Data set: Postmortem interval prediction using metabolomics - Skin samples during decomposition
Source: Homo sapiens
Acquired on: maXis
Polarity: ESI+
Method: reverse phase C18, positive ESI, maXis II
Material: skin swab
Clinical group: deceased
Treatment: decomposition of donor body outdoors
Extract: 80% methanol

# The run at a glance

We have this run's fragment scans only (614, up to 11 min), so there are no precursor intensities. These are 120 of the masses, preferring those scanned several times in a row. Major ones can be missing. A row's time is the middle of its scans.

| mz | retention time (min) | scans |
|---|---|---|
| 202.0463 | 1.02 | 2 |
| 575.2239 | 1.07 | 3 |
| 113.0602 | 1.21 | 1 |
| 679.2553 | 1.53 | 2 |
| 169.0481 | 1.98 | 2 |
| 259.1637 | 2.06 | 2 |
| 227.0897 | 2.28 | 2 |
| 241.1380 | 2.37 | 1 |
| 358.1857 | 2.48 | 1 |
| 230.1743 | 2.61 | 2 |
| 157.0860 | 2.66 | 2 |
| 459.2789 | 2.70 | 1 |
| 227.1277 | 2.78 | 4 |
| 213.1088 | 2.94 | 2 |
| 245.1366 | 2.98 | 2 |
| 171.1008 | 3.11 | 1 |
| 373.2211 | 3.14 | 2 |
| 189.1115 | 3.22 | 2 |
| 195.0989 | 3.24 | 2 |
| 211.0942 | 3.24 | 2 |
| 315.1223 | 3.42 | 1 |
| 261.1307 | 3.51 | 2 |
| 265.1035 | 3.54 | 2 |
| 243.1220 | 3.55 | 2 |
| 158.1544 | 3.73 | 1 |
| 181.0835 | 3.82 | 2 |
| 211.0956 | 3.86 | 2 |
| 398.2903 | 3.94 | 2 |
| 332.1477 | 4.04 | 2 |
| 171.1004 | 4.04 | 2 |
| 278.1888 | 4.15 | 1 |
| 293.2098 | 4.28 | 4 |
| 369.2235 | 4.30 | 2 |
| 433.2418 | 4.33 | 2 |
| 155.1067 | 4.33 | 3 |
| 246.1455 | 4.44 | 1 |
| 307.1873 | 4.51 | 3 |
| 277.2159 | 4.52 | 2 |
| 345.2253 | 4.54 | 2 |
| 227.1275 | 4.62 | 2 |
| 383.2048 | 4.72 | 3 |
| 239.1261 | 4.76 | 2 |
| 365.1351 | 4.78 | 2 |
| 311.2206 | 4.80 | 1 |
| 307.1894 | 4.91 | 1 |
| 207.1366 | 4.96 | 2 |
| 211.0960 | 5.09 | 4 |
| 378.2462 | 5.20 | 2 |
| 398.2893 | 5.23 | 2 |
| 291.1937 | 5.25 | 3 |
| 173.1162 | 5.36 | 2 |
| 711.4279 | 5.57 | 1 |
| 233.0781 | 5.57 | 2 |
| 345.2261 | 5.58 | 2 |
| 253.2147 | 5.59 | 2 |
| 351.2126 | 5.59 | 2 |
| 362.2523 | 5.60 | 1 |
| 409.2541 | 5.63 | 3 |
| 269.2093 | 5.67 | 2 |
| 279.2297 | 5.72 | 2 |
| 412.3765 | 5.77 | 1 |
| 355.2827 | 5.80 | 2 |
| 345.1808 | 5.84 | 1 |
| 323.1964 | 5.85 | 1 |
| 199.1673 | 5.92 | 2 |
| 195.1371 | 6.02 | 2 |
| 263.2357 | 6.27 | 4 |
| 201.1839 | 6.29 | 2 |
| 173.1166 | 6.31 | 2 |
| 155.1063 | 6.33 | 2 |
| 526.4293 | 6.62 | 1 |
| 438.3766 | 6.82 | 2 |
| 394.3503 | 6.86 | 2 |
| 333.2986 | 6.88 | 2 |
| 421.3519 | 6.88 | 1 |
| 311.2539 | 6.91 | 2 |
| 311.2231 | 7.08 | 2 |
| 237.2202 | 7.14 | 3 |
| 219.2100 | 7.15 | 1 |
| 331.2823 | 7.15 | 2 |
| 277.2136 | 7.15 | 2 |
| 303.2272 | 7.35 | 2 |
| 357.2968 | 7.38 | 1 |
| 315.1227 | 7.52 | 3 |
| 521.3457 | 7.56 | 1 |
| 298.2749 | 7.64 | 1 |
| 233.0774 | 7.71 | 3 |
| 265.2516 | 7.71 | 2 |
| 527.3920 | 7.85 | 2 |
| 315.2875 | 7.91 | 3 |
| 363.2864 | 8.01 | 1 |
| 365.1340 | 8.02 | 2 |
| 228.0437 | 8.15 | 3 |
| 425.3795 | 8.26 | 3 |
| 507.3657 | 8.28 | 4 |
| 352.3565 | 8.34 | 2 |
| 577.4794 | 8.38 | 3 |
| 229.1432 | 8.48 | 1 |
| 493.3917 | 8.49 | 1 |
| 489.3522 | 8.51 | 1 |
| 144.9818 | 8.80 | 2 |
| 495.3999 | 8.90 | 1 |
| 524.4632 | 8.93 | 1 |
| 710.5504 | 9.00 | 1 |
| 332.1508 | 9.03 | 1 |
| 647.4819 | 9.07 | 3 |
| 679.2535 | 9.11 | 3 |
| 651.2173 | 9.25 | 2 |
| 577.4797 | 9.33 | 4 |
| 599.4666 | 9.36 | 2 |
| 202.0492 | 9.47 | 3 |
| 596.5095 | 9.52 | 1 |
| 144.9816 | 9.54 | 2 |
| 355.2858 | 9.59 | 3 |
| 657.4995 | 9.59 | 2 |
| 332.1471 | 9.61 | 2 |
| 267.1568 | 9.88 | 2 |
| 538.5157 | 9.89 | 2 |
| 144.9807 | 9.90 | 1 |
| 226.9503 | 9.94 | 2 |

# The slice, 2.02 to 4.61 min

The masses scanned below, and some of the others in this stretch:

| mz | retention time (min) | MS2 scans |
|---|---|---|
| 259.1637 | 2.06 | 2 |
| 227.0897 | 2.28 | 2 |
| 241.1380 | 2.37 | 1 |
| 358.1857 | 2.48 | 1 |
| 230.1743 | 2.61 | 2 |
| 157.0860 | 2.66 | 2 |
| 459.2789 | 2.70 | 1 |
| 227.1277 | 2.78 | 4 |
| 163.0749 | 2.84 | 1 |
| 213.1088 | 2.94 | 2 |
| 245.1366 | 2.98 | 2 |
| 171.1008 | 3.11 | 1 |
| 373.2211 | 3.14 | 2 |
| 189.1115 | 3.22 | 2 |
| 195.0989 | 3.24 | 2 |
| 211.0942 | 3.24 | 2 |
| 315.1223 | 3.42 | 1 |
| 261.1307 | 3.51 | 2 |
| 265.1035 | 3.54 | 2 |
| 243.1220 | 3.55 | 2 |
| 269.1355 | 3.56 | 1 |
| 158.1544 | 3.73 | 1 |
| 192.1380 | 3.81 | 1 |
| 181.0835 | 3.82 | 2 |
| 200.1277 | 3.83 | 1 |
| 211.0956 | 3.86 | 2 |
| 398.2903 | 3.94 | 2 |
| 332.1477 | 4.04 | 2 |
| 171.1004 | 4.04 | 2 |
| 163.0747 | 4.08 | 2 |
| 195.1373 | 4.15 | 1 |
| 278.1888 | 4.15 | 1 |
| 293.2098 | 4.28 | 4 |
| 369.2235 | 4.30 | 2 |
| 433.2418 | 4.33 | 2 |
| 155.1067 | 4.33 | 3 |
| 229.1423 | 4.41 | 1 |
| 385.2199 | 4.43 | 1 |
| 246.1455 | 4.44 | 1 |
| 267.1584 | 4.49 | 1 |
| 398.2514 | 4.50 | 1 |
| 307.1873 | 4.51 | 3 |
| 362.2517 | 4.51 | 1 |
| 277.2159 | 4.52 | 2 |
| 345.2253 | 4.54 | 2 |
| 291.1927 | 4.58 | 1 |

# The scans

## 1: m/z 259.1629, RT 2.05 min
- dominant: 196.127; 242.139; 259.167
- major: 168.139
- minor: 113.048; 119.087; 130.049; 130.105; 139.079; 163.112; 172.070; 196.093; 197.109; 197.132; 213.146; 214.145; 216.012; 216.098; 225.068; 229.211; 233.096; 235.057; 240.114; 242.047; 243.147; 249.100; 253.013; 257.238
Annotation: C12H23N2O4+; most likely C12H22N2O4 as [M+H]+. No structure assigned. A better scan would help confirm this. (p = 0.74).
Assigned peaks:
  m/z 119.087 C9H11+
  m/z 130.049 C5H8NO3+
  m/z 163.112 C11H15O+
  m/z 168.139 C10H18NO+
  m/z 214.145 C11H20NO3+
  m/z 242.139 C12H20NO4+
  m/z 259.167 C12H23N2O4+ precursor

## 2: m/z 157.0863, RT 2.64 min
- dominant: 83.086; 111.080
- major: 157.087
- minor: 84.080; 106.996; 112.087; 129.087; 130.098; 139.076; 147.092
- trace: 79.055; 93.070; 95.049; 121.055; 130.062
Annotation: Composition C8H13O3+; not identified further. (p = 1.00).
Assigned peaks:
  m/z 83.086 C6H11+
  m/z 95.049 C6H7O+
  m/z 111.080 C7H11O+
  m/z 139.076 C8H11O2+
  m/z 157.087 C8H13O3+ precursor

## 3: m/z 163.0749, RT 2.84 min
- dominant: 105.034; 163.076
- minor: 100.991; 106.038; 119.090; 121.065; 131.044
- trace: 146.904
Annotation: C10H11O2+; most likely C10H10O2 as [M+H]+. No structure assigned. (p = 0.97).
Structure candidates for C10H10O2 [M+H]+, most likely first:
  Benzoylacetone, CC(=O)CC(=O)c1ccccc1 0.46
  Allyl benzoate, C=CCOC(=O)c1ccccc1 0.12
  1-(7-methoxycyclohepta-1,3,4,6-tetraen-1-yl)ethanone, COC1=CC=C=CC=C1C(C)=O 0.10
  none of these 0.32
Assigned peaks:
  m/z 105.034 C7H5O+
  m/z 121.065 C8H9O+
  m/z 163.076 C10H11O2+ precursor

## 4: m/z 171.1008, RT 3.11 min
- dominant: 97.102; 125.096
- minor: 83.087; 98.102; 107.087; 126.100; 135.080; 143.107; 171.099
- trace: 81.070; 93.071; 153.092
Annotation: Composition C9H15O3+; not identified further. (p = 0.98).
Structure candidates for C9H14O3 [M+H]+, most likely first:
  3-butyl-3-methyloxolane-2,5-dione, CCCCC1(C)CC(=O)OC1=O 0.05
  3,3,4,4-tetramethyloxane-2,6-dione, CC1(C)CC(=O)OC(=O)C1(C)C 0.05
  3-methyl-3-propyloxane-2,6-dione, CCCC1(C)CCC(=O)OC1=O 0.03
  none of these 0.87
Assigned peaks:
  m/z 83.087 C6H11+
  m/z 97.102 C7H13+
  m/z 107.087 C8H11+
  m/z 125.096 C8H13O+
  m/z 135.080 C9H11O+
  m/z 143.107 C8H15O2+

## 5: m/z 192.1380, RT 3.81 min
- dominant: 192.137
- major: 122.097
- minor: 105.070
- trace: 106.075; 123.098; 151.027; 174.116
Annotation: C12H18NO+; most likely C12H17NO as [M+H]+. No structure assigned. (p = 0.99).
Structure candidates for C12H17NO [M+H]+, most likely first:
  N-Phenethylisobutyramide, CC(C)C(=O)NCCc1ccccc1 0.24
  C4 0 N-Acyl 2-phenylethylamine, CCCC(=O)NCCc1ccccc1 0.13
  none of these 0.63
Assigned peaks:
  m/z 105.070 C8H9+
  m/z 122.097 C8H12N+
  m/z 192.137 C12H18NO+ precursor

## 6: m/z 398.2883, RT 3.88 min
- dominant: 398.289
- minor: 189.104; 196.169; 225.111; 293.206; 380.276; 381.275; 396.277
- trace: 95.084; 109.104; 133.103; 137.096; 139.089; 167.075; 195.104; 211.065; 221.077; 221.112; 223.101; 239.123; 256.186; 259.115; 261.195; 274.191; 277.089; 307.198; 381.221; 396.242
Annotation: Losses from the precursor: H2O to 380.276.

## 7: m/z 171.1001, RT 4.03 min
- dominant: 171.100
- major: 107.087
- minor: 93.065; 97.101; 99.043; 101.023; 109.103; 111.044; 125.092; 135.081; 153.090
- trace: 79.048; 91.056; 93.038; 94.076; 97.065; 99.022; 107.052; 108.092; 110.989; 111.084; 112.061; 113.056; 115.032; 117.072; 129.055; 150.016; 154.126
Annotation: Composition C9H15O3+; not identified further. (p = 1.00).
Assigned peaks:
  m/z 91.056 C7H7+
  m/z 97.065 C6H9O+
  m/z 97.101 C7H13+
  m/z 99.043 C5H7O2+
  m/z 101.023 C4H5O3+
  m/z 107.087 C8H11+
  m/z 111.044 C6H7O2+
  m/z 129.055 C6H9O3+
  m/z 135.081 C9H11O+
  m/z 153.090 C9H13O2+
  m/z 171.100 C9H15O3+ precursor

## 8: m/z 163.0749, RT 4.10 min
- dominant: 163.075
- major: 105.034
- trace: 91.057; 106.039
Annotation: Composition C10H11O2+; not identified further. (p = 1.00).
Structure candidates, most likely first:
  Allyl benzoate, C=CCOC(=O)c1ccccc1 as [M+H]+ 0.38
  Benzoylacetone, CC(=O)CC(=O)c1ccccc1 as [M+H]+ 0.11
  3-hydroxypropyl benzoate, O=C(OCCCO)c1ccccc1 as [M+H-H2O]+ 0.06
  none of these 0.45
Assigned peaks:
  m/z 105.034 C7H5O+
  m/z 163.075 C10H11O2+ precursor

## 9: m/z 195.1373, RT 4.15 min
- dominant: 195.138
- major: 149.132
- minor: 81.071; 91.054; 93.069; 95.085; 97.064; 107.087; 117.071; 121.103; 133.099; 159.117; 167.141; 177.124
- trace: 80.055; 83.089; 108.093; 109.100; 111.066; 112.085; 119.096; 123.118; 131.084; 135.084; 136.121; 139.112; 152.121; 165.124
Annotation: Composition C12H19O2+; not identified further. (p = 1.00).
Assigned peaks:
  m/z 81.071 C6H9+
  m/z 91.054 C7H7+
  m/z 93.069 C7H9+
  m/z 95.085 C7H11+
  m/z 97.064 C6H9O+
  m/z 107.087 C8H11+
  m/z 109.100 C8H13+
  m/z 117.071 C9H9+
  m/z 121.103 C9H13+
  m/z 123.118 C9H15+
  m/z 131.084 C10H11+
  m/z 139.112 C9H15O+
  m/z 149.132 C11H17+
  m/z 159.117 C12H15+
  m/z 167.141 C11H19O+
  m/z 195.138 C12H19O2+ precursor

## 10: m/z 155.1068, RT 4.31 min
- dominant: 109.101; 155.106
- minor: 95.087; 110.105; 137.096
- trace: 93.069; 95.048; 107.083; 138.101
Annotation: C9H15O2+; most likely C9H14O2 as [M+H]+. No structure assigned. (p = 0.98).
Structure candidates for C9H14O2 [M+H]+, most likely first:
  2-nonen-4-olide, CCCCCC1C=CC(=O)O1 0.43
  2-butan-2-yl-2,3-dihydropyran-6-one, CCC(C)C1CC=CC(=O)O1 0.05
  2-butyl-3-methyl-2H-furan-5-one, CCCCC1OC(=O)C=C1C 0.03
  none of these 0.49
Assigned peaks:
  m/z 95.087 C7H11+
  m/z 109.101 C8H13+
  m/z 137.096 C9H13O+
  m/z 155.106 C9H15O2+ precursor

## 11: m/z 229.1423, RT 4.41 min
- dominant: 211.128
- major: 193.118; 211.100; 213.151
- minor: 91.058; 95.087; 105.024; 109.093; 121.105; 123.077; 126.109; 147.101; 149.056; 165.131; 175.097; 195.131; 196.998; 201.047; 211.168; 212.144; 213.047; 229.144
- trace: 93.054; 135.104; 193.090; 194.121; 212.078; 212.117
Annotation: Tentative composition C12H21O4+.

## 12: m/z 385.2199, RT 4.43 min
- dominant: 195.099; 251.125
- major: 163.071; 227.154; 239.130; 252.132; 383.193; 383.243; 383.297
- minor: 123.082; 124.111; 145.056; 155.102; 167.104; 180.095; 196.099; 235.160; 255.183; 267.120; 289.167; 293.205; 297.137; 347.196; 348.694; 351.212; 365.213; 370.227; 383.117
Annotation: Losses from the precursor: HF to 365.213. By mass alone: 123.082 C8H11O+.

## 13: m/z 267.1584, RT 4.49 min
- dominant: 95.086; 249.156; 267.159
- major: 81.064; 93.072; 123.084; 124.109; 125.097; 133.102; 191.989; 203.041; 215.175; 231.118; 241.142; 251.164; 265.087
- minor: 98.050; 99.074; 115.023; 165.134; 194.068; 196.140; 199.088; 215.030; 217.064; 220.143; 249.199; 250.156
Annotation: Tentative composition C15H23O4+. Some main peaks are unassigned, so the spectrum may be mixed.

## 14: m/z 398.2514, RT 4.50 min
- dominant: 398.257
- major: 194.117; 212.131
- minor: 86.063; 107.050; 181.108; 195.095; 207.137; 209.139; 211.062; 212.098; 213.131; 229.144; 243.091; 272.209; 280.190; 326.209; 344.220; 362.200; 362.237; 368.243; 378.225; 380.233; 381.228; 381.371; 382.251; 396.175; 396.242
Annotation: Losses from the precursor: NH3 to 381.228, CH2O to 368.243, 3 H2O to 344.220.

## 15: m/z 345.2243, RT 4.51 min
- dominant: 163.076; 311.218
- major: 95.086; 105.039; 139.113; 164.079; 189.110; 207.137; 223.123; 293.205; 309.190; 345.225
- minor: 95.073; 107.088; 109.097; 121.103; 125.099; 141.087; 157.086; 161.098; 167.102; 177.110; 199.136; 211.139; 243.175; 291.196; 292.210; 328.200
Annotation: Losses from the precursor: NH3 to 328.200, 3 H2O to 291.196. By mass alone: 139.113 C9H15O+, 121.103 C9H13+, 95.086 C7H11+.

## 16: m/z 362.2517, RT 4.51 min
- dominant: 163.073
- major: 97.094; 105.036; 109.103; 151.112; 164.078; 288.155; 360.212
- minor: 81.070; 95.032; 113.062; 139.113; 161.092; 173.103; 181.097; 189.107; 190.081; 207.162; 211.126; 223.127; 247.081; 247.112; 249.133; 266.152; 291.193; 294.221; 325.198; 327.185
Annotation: Tentative composition C18H36NO6+. The call may need more than this one scan. Some main peaks are unassigned, so the spectrum may be mixed.

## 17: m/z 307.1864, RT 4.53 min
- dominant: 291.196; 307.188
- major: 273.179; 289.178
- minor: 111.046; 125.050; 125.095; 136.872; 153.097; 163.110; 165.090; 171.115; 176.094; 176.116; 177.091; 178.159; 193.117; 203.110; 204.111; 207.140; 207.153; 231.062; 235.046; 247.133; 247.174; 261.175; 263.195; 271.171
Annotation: Tentative composition C18H27O4+. A better scan would help confirm this.

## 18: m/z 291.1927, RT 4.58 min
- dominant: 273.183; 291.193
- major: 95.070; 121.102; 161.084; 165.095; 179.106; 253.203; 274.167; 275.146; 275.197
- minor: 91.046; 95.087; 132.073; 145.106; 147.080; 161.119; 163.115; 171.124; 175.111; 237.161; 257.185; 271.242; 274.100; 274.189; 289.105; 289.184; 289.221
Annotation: Composition C18H27O3+; not identified further. A better scan would help confirm this. Some main peaks are unassigned, so the spectrum may be mixed.

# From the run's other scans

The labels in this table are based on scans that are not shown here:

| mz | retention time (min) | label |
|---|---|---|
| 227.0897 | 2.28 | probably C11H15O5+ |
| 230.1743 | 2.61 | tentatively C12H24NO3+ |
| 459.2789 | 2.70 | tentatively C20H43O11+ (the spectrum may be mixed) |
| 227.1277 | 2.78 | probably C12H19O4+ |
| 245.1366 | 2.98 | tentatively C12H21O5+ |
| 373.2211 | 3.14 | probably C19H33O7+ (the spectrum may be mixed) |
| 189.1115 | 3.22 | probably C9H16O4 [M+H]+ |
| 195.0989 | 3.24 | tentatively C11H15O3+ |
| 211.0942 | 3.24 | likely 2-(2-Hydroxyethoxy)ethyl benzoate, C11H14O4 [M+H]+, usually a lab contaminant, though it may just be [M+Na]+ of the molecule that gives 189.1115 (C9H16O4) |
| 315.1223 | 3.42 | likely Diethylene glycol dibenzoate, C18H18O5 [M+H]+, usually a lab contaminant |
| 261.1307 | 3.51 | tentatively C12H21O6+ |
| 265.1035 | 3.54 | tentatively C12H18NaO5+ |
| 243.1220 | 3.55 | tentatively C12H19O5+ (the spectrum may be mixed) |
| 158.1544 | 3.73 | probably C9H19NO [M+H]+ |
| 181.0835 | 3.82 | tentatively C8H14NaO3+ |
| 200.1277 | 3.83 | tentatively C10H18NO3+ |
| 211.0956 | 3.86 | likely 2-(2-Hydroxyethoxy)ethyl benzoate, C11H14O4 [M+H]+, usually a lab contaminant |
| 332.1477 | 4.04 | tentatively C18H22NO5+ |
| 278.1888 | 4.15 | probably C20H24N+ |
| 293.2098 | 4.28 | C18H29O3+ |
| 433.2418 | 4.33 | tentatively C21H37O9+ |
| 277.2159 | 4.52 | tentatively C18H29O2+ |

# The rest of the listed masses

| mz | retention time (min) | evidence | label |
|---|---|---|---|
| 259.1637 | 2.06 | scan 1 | probably C12H22N2O4 [M+H]+ |
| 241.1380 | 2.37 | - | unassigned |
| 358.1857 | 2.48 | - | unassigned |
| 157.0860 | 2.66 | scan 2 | C8H13O3+ |
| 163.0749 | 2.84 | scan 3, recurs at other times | probably C10H10O2 [M+H]+ (perhaps background, or a peak's tail) |
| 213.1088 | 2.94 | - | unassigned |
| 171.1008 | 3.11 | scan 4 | C9H15O3+ |
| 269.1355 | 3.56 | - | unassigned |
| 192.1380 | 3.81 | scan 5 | probably C12H17NO [M+H]+ |
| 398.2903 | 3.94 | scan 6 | unassigned |
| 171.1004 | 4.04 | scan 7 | C9H15O3+ |
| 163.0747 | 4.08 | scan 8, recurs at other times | C10H11O2+ (perhaps background, or a peak's tail) |
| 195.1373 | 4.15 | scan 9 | C12H19O2+ |
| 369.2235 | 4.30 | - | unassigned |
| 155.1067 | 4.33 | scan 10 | probably C9H14O2 [M+H]+ |
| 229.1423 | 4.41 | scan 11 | tentatively C12H21O4+ |
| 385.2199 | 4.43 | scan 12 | unassigned |
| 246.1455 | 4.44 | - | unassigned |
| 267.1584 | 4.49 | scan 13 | tentatively C15H23O4+ (the spectrum may be mixed) |
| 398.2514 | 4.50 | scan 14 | unassigned |
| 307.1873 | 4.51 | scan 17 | tentatively C18H27O4+ |
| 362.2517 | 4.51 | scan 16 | tentatively C18H36NO6+ (the spectrum may be mixed) |
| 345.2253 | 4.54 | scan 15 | unassigned |
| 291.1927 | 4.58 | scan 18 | probably C18H27O3+ (the spectrum may be mixed) |